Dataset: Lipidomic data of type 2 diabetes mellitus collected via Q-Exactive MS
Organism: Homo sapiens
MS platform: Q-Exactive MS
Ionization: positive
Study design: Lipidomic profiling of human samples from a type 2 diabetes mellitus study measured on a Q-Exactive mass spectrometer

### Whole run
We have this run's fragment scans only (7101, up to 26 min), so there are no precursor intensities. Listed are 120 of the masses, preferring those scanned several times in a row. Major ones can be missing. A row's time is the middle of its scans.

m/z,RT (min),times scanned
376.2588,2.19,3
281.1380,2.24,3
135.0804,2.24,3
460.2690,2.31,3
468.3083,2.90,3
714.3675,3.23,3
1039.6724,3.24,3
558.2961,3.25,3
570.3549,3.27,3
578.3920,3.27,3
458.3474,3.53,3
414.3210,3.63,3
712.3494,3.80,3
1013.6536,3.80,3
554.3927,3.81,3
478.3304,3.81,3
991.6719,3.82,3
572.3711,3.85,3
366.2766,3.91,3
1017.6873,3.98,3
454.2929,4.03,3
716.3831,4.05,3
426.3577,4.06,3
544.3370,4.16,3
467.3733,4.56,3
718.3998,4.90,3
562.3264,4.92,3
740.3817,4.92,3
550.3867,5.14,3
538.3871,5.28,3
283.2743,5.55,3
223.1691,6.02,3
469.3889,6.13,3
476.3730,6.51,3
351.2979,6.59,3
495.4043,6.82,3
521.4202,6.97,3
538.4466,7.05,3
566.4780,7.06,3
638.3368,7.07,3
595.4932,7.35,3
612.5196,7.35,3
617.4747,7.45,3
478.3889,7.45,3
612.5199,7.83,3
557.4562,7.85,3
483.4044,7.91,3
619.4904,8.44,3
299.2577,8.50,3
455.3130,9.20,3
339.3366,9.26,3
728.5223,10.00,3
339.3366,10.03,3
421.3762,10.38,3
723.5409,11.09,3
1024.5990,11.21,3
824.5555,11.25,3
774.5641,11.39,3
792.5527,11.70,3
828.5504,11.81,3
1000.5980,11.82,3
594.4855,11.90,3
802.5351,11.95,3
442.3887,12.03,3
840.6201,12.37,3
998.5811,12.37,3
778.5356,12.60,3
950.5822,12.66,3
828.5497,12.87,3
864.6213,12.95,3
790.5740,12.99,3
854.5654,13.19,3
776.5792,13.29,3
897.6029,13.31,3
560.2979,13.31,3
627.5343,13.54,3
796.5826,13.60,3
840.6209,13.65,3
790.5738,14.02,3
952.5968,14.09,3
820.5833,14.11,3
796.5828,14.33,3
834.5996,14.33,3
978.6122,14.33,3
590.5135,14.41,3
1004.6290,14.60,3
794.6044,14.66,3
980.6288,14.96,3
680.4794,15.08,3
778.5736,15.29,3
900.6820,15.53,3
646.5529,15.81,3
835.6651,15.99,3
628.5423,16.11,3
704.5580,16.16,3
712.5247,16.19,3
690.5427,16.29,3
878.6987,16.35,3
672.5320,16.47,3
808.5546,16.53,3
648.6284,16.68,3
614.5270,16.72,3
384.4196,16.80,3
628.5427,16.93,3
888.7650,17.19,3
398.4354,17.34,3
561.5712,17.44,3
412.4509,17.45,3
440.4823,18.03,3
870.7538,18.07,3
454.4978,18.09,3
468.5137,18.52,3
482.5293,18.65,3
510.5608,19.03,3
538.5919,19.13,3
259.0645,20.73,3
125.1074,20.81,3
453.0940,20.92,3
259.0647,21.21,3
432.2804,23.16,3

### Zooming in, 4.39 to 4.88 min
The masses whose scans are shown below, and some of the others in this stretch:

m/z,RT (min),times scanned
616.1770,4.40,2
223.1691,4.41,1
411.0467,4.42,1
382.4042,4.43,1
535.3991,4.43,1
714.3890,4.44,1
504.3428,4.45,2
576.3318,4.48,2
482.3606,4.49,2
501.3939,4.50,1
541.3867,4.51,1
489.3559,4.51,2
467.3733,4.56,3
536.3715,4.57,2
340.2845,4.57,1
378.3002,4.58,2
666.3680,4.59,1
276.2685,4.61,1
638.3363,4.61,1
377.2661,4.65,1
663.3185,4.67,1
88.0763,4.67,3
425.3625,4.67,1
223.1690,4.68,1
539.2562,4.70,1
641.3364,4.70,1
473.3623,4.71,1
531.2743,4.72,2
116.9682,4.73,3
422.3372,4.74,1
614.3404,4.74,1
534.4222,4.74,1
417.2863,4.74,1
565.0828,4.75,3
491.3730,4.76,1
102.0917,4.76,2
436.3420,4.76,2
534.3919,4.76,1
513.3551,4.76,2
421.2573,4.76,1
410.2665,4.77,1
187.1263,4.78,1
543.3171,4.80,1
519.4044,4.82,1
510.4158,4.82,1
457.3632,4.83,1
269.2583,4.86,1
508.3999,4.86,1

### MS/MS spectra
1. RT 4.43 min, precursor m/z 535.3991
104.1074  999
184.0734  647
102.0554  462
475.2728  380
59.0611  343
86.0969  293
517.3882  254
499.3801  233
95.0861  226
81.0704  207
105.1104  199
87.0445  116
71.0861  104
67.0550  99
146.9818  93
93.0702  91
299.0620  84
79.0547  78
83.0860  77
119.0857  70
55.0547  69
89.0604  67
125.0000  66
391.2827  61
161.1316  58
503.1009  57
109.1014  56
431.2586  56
Losses from the precursor: 2 H2O to 499.3801. Fragments with one fitting formula: 119.0857 C9H11+, 109.1014 C8H13+, 104.1074 C5H14NO+, 102.0554 C4H8NO2+, 95.0861 C7H11+, 93.0702 C7H9+, 89.0604 C4H9O2+, 87.0445 C4H7O2+, 86.0969 C5H12N+, 83.0860 C6H11+, 81.0704 C6H9+, 79.0547 C6H7+, 71.0861 C5H11+, 59.0611 C2H7N2+, 55.0547 C4H7+.

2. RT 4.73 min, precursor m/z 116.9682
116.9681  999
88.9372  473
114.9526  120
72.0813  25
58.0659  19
Reads as inorganic or metal-containing ion. Estimated probability 0.80.

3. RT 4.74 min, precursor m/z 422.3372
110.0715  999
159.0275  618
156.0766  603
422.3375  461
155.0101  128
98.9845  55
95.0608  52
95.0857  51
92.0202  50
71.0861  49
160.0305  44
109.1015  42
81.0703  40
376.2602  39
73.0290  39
Ion C24H44N3O3+, likely [M+H]+ of C24H43N3O3; structure open. Estimated probability 0.98. Likely class: Carboxylic acids and derivatives.
Peaks:
  422.3375: C24H44N3O3+ precursor
  156.0766: C6H10N3O2+
  110.0715: C5H8N3+
  109.1015: C8H13+
  95.0857: C7H11+
  95.0608: C5H7N2+
  81.0703: C6H9+
  71.0861: C5H11+
Possible structures for C24H43N3O3 [M+H]+ (probability):
  His-C18:0, CCCCCCCCCCCCCCCCCC(=O)NC(Cc1ncc[nH]1)C(=O)O: 0.21
  3-(1H-imidazol-5-yl)-2-(octadecanoylamino)propanoic acid, CCCCCCCCCCCCCCCCCC(=O)NC(Cc1cnc[nH]1)C(=O)O: 0.12
  not listed: 0.67

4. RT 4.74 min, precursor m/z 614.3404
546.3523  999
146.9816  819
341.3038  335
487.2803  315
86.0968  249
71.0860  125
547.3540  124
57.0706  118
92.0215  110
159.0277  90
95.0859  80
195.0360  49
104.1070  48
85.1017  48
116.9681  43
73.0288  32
Fragments with one fitting formula: 95.0859 C7H11+, 86.0968 C5H12N+, 71.0860 C5H11+.

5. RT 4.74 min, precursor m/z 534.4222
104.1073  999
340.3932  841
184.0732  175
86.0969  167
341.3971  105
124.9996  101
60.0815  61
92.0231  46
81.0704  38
Fragments with one fitting formula: 104.1073 C5H14NO+, 86.0969 C5H12N+, 60.0815 C3H10N+.

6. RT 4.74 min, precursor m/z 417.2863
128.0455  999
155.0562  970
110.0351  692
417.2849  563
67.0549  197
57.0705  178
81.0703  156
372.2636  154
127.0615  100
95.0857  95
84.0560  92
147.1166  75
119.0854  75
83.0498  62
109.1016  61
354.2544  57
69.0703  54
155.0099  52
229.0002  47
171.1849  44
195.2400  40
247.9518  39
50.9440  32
Fragments with one fitting formula: 119.0854 C9H11+, 110.0351 C4H4N3O+, 109.1016 C8H13+, 95.0857 C7H11+, 84.0560 C3H6N3+, 83.0498 C5H7O+, 81.0703 C6H9+, 69.0703 C5H9+, 67.0549 C5H7+, 57.0705 C4H9+. Formula candidates: C23H37N4O3+ 0.13.

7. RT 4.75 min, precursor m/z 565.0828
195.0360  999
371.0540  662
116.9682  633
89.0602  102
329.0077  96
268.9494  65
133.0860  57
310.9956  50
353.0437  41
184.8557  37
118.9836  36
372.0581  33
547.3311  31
Fragments with one fitting formula: 133.0860 C6H13O3+, 89.0602 C4H9O2+.

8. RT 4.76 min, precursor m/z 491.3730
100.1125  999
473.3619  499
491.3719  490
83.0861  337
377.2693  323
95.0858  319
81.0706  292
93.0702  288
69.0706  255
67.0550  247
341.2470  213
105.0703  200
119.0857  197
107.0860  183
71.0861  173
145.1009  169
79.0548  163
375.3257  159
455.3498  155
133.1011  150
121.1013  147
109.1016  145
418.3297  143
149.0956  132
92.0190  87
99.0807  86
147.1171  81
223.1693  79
Best ion formula, uncertain: C30H51O5+. Another ion of the same compound would help confirm this. Estimated probability 0.83.
Peaks:
  491.3719: C30H51O5+ precursor
  377.2693: C23H37O4+
  375.3257: C25H43O2+
  223.1693: C14H23O2+
  149.0956: C10H13O+
  147.1171: C11H15+
  145.1009: C11H13+
  133.1011: C10H13+
  121.1013: C9H13+
  119.0857: C9H11+
  109.1016: C8H13+
  107.0860: C8H11+
  105.0703: C8H9+
  99.0807: C6H11O+
  95.0858: C7H11+
  93.0702: C7H9+
  83.0861: C6H11+
  81.0706: C6H9+
  79.0548: C6H7+
  71.0861: C5H11+
  69.0706: C5H9+
  67.0550: C5H7+

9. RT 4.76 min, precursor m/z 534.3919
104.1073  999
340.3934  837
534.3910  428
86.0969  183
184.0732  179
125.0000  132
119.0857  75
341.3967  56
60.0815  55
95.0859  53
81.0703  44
Probably LPC O-20:2, C28H56NO6P, as [M+H]+. Estimated probability 0.87.
Peaks:
  534.3910: C28H57NO6P+ precursor
  184.0732: C5H15NO4P+
  125.0000: C2H6O4P+
  119.0857: C9H11+
  104.1073: C5H14NO+
  95.0859: C7H11+
  86.0969: C5H12N+
  81.0703: C6H9+
  60.0815: C3H10N+

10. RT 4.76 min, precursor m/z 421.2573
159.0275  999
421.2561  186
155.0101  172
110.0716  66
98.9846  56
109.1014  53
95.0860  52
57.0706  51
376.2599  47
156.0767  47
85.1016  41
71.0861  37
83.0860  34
Fragments with one fitting formula: 110.0716 C5H8N3+, 109.1014 C8H13+, 95.0860 C7H11+.

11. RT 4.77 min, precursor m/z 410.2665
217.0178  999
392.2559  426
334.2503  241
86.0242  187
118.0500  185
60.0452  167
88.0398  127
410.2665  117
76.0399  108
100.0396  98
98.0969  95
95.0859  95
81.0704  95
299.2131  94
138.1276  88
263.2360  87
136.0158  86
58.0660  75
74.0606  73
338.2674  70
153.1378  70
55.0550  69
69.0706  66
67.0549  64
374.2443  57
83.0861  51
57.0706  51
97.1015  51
Fragments with one fitting formula: 138.1276 C9H16N+, 118.0500 C4H8NO3+, 100.0396 C4H6NO2+, 98.0969 C6H12N+, 97.1015 C7H13+, 95.0859 C7H11+, 88.0398 C3H6NO2+, 86.0242 C3H4NO2+, 83.0861 C6H11+, 81.0704 C6H9+, 76.0399 C2H6NO2+, 74.0606 C3H8NO+, 69.0706 C5H9+, 67.0549 C5H7+.

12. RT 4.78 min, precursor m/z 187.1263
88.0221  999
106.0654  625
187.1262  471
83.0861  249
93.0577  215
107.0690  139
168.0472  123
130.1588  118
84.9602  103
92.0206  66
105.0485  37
[M+H]+ of C9H18N2S; a weak lead is 3-cyclohexyl-1,1-dimethylthiourea, CN(C)C(=S)NC1CCCCC1 or something close to it. Estimated probability 0.52.
Peaks:
  187.1262: C9H19N2S+ precursor
  93.0577: C6H7N+•
  88.0221: C3H6NS+ (loss of C6H13N)
  83.0861: C6H11+
Possible structures for C9H18N2S [M+H]+ (probability):
  3-cyclohexyl-1,1-dimethylthiourea, CN(C)C(=S)NC1CCCCC1: 0.36
  not listed: 0.64

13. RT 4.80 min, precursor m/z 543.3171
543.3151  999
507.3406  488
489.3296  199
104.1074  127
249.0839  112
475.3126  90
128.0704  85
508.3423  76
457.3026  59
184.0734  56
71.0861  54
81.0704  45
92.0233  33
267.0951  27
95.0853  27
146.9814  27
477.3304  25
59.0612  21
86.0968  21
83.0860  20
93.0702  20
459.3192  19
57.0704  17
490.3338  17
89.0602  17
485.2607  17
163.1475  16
Fragments with one fitting formula: 104.1074 C5H14NO+, 95.0853 C7H11+, 81.0704 C6H9+, 71.0861 C5H11+.

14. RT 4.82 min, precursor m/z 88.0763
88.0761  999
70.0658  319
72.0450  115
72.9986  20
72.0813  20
Ion C4H10NO+, likely [M+H]+ of C4H9NO; structure open. Estimated probability 0.83.
Peaks:
  88.0761: C4H10NO+ precursor
  72.0450: C3H6NO+ (loss of CH4)
  70.0658: C4H8N+ (loss of H2O)

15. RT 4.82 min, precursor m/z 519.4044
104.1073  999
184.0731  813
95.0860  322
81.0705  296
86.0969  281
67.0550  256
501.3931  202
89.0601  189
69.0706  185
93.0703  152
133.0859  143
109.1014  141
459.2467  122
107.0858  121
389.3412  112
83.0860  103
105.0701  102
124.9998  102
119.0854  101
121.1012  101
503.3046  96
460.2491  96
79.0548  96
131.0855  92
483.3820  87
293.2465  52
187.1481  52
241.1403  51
Fragments with one fitting formula: 133.0859 C6H13O3+, 131.0855 C10H11+, 121.1012 C9H13+, 119.0854 C9H11+, 109.1014 C8H13+, 107.0858 C8H11+, 105.0701 C8H9+, 104.1073 C5H14NO+, 95.0860 C7H11+, 93.0703 C7H9+, 89.0601 C4H9O2+, 86.0969 C5H12N+, 83.0860 C6H11+, 81.0705 C6H9+, 79.0548 C6H7+, 69.0706 C5H9+, 67.0550 C5H7+.

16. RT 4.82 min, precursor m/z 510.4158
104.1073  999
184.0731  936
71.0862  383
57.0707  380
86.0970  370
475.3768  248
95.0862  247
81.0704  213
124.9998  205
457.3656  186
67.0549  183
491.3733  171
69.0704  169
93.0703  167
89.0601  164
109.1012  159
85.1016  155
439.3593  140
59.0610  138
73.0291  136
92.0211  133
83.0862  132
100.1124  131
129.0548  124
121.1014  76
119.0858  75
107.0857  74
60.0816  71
Fragments with one fitting formula: 129.0548 C6H9O3+, 121.1014 C9H13+, 119.0858 C9H11+, 109.1012 C8H13+, 107.0857 C8H11+, 104.1073 C5H14NO+, 100.1124 C6H14N+, 95.0862 C7H11+, 93.0703 C7H9+, 89.0601 C4H9O2+, 86.0970 C5H12N+, 85.1016 C6H13+, 83.0862 C6H11+, 81.0704 C6H9+, 73.0291 C3H5O2+, 71.0862 C5H11+, 69.0704 C5H9+, 67.0549 C5H7+, 59.0610 C2H7N2+.

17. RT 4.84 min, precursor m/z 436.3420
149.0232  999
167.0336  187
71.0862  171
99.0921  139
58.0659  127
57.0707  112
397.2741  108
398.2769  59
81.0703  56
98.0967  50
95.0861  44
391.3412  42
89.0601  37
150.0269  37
[M+NH4]+ of C26H42O4; a weak lead is Diisononyl phthalate, CC(C)CCCCCCOC(=O)c1ccccc1C(=O)OCCCCCCC(C)C or something close to it. Estimated probability 0.51. Likely class: Benzene and substituted derivatives.
Peaks:
  167.0336: C8H7O4+
  149.0232: C8H5O3+
  95.0861: C7H11+
  81.0703: C6H9+
  71.0862: C5H11+
  57.0707: C4H9+
Possible structures for C26H42O4 [M+NH4]+ (probability):
  Diisononyl phthalate, CC(C)CCCCCCOC(=O)c1ccccc1C(=O)OCCCCCCC(C)C: 0.36
  Dinonyl phthalate, CCCCCCCCCOC(=O)c1ccccc1C(=O)OCCCCCCCCC: 0.09
  Octyl decyl phthalate, CCCCCCCCCCOC(=O)c1ccccc1C(=O)OCCCCCCCC: 0.06
  2-(16-methylheptadecoxycarbonyl)benzoic acid, CC(C)CCCCCCCCCCCCCCCOC(=O)c1ccccc1C(=O)O: 0.04
  2-octadecoxycarbonylbenzoic acid, CCCCCCCCCCCCCCCCCCOC(=O)c1ccccc1C(=O)O: 0.03
  not listed: 0.42

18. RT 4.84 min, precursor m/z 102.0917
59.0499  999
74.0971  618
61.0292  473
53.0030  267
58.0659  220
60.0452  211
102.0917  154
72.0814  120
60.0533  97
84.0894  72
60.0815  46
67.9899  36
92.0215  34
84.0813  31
Best ion formula, uncertain: C5H12NO+. Estimated probability 0.90.
Peaks:
  102.0917: C5H12NO+ precursor
  74.0971: C4H12N+ (loss of CO)
  72.0814: C4H10N+ (loss of CH2O)
  60.0815: C3H10N+ (loss of C2H2O)
  60.0452: C2H6NO+ (loss of C3H6)
  59.0499: C3H7O+ (loss of C2H5N)
  58.0659: C3H8N+ (loss of C2H4O)

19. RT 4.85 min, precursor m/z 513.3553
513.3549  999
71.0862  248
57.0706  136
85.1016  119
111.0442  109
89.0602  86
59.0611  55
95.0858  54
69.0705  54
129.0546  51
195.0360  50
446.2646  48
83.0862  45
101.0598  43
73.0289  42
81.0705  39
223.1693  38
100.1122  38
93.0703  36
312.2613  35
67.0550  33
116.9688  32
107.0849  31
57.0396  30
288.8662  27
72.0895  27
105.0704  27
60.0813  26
Fragments with one fitting formula: 129.0546 C6H9O3+, 111.0442 C6H7O2+, 105.0704 C8H9+, 101.0598 C5H9O2+, 100.1122 C6H14N+, 95.0858 C7H11+, 93.0703 C7H9+, 89.0602 C4H9O2+, 85.1016 C6H13+, 83.0862 C6H11+, 81.0705 C6H9+, 73.0289 C3H5O2+, 71.0862 C5H11+, 69.0705 C5H9+, 60.0813 C3H10N+, 57.0706 C4H9+.

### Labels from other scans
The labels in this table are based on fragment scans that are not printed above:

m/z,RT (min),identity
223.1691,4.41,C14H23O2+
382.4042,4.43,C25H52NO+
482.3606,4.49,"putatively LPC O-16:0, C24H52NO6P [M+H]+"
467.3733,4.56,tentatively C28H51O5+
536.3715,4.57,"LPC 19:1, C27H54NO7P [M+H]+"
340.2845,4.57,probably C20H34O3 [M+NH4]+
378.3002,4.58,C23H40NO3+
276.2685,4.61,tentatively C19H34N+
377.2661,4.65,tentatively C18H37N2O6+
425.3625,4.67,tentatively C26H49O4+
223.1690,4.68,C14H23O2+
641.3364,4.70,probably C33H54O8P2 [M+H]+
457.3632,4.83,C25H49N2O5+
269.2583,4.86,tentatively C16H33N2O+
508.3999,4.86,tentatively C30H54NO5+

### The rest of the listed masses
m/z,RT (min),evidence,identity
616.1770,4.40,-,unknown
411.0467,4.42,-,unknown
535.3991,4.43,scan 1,unknown
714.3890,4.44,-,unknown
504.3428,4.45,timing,probably [M+Na]+ of the molecule that gives 482.3606 (putatively LPC O-16:0)
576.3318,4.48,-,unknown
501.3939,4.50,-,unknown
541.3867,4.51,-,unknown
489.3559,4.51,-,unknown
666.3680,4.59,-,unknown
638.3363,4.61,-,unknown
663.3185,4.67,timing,probably [M+Na]+ of the molecule that gives 641.3364 (C33H54O8P2)
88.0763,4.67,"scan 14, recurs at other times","probably C4H9NO [M+H]+ (perhaps background, or a peak's tail)"
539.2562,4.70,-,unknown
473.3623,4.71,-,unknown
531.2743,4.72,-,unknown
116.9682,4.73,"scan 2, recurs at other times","probably an inorganic or metal-containing ion (perhaps background, or a peak's tail)"
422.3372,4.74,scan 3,probably C24H43N3O3 [M+H]+
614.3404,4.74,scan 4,unknown
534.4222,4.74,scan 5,unknown
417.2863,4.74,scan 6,unknown
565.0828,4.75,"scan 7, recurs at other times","unknown (perhaps background, or a peak's tail)"
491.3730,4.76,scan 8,tentatively C30H51O5+
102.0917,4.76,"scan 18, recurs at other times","tentatively C5H12NO+ (perhaps background, or a peak's tail)"
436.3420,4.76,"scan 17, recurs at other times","tentatively Diisononyl phthalate or an isomer, C26H42O4 [M+NH4]+, usually a lab contaminant (perhaps background, or a peak's tail)"
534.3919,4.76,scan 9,"likely LPC O-20:2, C28H56NO6P [M+H]+"
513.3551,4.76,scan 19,unknown
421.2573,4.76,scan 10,unknown
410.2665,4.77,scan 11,unknown
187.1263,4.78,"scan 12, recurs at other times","tentatively 3-cyclohexyl-1,1-dimethylthiourea or an isomer, C9H18N2S [M+H]+ (perhaps background, or a peak's tail)"
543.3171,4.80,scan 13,unknown
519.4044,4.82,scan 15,unknown
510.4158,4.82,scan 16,unknown

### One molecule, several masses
- At 4.49 min, 2 masses probably come from one molecule, putatively LPC O-16:0 (C24H52NO6P): 482.3606 [M+H]+ and 504.3428 [M+Na]+.
- At 4.70 min, 2 masses probably come from one molecule, C33H54O8P2: 641.3364 [M+H]+ and 663.3185 [M+Na]+.